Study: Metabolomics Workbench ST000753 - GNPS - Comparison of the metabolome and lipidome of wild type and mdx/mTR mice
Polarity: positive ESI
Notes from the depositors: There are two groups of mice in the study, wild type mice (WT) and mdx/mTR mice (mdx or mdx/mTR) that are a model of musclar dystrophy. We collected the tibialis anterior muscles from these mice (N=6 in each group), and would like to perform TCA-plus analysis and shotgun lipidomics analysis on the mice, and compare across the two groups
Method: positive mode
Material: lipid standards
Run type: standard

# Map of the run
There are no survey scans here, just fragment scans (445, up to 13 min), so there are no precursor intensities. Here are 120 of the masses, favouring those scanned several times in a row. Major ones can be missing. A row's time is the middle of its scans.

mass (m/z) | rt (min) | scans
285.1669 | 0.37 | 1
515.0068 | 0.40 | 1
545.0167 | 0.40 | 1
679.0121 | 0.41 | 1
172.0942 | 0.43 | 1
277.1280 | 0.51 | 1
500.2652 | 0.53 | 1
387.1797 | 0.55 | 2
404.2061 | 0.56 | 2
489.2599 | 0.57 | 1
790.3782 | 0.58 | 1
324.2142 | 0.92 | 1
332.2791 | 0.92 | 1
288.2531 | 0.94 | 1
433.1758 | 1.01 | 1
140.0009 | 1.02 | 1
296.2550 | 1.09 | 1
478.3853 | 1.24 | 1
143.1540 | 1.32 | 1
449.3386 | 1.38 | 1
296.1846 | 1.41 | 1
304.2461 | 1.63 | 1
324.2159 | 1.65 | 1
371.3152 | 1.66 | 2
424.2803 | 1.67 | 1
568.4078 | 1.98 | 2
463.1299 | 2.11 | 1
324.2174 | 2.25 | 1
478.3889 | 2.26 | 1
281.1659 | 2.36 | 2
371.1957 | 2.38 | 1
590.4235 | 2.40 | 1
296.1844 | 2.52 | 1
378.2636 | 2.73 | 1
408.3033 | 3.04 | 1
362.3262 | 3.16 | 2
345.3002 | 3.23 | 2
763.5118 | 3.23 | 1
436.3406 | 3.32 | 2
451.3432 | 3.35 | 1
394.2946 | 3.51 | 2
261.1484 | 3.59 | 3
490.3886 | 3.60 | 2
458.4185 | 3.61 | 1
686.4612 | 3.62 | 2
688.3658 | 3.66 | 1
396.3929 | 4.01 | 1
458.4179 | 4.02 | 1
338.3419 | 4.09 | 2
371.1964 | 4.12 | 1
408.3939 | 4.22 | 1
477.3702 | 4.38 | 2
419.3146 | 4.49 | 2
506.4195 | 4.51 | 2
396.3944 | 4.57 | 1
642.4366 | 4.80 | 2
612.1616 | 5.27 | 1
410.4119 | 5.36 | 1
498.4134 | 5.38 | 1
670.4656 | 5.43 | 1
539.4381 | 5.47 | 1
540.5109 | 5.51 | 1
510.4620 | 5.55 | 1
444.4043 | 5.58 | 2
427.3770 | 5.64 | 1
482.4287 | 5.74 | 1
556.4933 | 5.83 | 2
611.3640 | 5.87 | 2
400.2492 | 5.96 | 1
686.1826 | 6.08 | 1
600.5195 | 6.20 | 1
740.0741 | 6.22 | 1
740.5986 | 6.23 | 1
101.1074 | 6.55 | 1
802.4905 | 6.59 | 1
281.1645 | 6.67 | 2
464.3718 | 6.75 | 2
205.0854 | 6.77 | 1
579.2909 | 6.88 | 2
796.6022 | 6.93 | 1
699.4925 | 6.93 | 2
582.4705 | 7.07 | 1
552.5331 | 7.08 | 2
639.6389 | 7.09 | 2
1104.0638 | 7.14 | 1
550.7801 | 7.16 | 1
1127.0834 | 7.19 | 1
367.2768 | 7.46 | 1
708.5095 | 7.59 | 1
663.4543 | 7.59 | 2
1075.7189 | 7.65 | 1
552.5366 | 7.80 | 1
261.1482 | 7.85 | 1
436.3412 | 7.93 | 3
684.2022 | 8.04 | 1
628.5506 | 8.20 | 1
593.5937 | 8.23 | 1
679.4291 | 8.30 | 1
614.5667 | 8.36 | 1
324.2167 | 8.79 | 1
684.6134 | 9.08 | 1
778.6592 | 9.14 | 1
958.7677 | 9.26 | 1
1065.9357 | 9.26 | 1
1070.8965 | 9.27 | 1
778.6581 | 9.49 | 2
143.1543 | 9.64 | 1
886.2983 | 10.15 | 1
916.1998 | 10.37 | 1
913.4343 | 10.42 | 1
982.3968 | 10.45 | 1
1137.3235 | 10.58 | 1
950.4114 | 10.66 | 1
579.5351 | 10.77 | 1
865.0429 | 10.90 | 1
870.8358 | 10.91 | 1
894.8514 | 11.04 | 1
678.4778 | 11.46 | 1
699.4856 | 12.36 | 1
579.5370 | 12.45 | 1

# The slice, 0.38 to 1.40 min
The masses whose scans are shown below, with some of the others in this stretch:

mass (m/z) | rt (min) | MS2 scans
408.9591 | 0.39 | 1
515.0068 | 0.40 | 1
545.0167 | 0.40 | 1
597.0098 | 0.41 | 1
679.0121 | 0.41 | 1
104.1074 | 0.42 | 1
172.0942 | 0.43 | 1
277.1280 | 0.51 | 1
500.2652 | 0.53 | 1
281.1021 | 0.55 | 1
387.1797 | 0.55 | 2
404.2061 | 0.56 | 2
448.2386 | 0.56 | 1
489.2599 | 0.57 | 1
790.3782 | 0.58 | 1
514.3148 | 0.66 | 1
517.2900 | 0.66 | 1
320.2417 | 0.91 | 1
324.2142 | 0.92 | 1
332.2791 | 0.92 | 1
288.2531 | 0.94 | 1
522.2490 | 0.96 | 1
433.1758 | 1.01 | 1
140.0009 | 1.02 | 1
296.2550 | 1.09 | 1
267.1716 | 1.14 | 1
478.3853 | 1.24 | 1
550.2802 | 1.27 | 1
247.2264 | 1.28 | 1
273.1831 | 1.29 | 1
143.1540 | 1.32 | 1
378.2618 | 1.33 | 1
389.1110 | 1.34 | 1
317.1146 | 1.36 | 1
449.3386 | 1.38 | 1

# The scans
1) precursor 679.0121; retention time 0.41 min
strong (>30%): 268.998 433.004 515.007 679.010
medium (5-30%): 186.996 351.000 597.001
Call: Probably not a sample metabolite as such: salt cluster ion, C16H24O16Na9+.

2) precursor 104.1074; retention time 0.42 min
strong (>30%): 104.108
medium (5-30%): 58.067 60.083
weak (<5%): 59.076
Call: Best ion formula, uncertain: C5H14NO+. May be an in-source fragment.

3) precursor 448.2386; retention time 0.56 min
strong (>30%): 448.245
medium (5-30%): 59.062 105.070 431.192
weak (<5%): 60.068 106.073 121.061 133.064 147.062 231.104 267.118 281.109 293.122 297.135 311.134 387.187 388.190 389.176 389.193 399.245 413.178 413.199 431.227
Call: Mass differences fit H2O + NH3 to 413.199. Small ions: 59.062 C2H7N2+.

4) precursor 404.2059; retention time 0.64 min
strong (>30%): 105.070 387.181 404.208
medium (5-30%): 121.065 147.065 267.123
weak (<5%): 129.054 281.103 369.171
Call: Ion C22H30NO6+, likely [M+NH4]+ of C22H26O6; structure open.
Structure candidates for C22H26O6 [M+NH4]+, most likely first: Cc1ccc(C2OC3COC(c4ccc(C)cc4)OC3C(C(O)CO)O2)cc1, p=0.47; Cc1cccc(C2OC3COC(c4cccc(C)c4)OC3C(C(O)CO)O2)c1, p=0.06; Cc1ccccc1C1OC2COC(c3ccccc3C)OC2C(C(O)CO)O1, p=0.05; Cc1ccc(C2OCC(C3OC(c4ccc(C)cc4)OC3C(O)CO)O2)cc1, p=0.04; something else, p=0.38
Peaks: 105.070 C8H9+; 121.065 C8H9O+; 129.054 C6H9O3+; 147.065 C6H11O4+; 267.123 C14H19O5+ (loss of C8H11NO); 281.103 C14H17O6+ (loss of C8H13N); 369.171 C22H25O5+ (loss of H2O + NH3); 387.181 C22H27O6+ (loss of NH3); 404.208 C22H30NO6+ (precursor)

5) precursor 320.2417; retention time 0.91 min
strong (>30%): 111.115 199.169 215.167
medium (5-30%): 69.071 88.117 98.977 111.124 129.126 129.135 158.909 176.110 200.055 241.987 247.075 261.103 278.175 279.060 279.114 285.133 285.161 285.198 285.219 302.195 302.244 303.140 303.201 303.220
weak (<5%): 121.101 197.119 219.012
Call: Small ions: 111.115 C8H15+, 69.071 C5H9+. Candidate ion formulas, none certain: C16H34NO5+, score 0.23.

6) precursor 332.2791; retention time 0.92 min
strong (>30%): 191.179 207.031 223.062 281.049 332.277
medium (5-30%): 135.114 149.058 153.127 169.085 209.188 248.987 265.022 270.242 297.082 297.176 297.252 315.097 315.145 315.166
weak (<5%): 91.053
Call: Reads as metal adduct ion.

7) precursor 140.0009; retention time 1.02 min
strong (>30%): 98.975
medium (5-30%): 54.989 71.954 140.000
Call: Reads as inorganic or metal-containing ion.

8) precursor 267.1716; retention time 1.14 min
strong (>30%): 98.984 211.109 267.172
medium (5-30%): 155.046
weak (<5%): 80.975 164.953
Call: C12H27O4P, seen as [M+H]+; assigned to Tributyl phosphate, CCCCOP(=O)(OCCCC)OCCCC. Likely class: Organic phosphoric acids and derivatives.
Structure candidates for C12H27O4P [M+H]+, most likely first: Tributyl phosphate, CCCCOP(=O)(OCCCC)OCCCC, p=0.92; something else, p=0.08
Peaks: 80.975 H2O3P+ (loss of C12H26O); 98.984 H4O4P+ (loss of C12H24); 155.046 C4H12O4P+ (loss of C8H16); 211.109 C8H20O4P+ (piece *OP(=O)(OCCCC)OCCCC); 267.172 C12H28O4P+ (precursor)

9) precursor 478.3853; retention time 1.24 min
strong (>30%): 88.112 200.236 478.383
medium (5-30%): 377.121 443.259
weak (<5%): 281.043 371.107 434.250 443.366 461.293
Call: Small ions: 88.112 C5H14N+. Candidate ion formulas, none certain: C29H52NO4+, score 0.09.

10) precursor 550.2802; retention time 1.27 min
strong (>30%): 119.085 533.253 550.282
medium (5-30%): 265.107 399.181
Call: Best ion formula, uncertain: C32H40NO7+.
Peaks: 119.085 C9H11+; 265.107 C14H17O5+; 399.181 C23H27O6+ (loss of C9H13NO); 533.253 C32H37O7+ (loss of NH3); 550.282 C32H40NO7+ (precursor)

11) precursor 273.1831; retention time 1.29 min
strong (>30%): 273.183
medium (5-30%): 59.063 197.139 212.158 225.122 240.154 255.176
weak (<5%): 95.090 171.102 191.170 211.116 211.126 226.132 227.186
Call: Tentatively Galaxolidone, CC1COC(=O)c2cc3c(cc21)C(C)(C)C(C)C3(C)C (C18H24O2, [M+H]+).

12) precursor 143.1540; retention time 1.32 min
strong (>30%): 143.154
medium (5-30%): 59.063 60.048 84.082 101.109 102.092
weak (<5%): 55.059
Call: Ion C8H19N2+, likely [M+H]+ of C8H18N2; structure open.

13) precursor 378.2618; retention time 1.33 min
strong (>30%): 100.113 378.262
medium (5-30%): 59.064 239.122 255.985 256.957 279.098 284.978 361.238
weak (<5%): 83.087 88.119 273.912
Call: Best ion formula, uncertain: C22H36NO4+. This scan alone may not settle the call.

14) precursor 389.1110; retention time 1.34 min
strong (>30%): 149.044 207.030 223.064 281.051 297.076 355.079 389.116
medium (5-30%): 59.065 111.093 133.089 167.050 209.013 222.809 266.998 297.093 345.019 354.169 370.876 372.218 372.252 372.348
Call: Reads as siloxane background ion.

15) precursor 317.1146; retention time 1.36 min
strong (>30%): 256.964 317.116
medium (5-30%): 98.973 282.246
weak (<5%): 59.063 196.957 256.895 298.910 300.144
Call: Ion formula C16H22KO4+; adduct and structure open. Another ion of the same compound would help confirm this.

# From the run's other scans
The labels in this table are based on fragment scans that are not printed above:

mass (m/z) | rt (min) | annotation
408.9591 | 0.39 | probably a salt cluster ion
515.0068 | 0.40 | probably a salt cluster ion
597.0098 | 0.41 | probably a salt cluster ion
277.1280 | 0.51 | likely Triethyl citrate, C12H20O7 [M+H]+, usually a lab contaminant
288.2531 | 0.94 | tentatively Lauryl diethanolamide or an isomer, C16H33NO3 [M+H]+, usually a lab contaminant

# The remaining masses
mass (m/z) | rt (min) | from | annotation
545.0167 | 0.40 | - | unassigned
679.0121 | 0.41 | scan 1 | probably a salt cluster ion
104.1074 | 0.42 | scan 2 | tentatively C5H14NO+
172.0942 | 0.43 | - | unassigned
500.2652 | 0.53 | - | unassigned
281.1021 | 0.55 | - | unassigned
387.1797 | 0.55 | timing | probably [M+H]+ of the molecule that gives 404.2061 (C22H26O6)
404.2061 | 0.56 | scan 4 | probably C22H26O6 [M+NH4]+
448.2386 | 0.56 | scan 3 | unassigned
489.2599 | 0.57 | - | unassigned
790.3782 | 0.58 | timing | probably [2M+NH4]+ of the molecule that gives 404.2061 (C22H26O6)
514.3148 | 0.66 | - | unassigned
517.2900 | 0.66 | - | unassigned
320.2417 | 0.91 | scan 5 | unassigned
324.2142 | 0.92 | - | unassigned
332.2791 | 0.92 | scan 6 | probably a metal adduct ion
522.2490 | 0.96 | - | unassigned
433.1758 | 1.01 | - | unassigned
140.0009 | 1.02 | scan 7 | probably an inorganic or metal-containing ion
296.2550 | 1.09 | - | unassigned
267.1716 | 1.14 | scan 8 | Tributyl phosphate, C12H27O4P [M+H]+, usually a lab contaminant
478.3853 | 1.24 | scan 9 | unassigned
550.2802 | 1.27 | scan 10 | tentatively C32H40NO7+
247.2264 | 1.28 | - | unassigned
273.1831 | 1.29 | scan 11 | tentatively Galaxolidone, C18H24O2 [M+H]+, usually a lab contaminant
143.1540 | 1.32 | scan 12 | probably C8H18N2 [M+H]+
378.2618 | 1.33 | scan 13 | tentatively C22H36NO4+
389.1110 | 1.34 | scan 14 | probably a siloxane background ion
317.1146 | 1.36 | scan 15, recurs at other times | probably C16H22KO4+ (perhaps background, or a peak's tail)
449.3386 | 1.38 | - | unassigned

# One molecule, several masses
- At 0.56 min, 3 masses probably come from one molecule, C22H26O6: 404.2061 [M+NH4]+, 387.1797 [M+H]+ and 790.3782 [2M+NH4]+.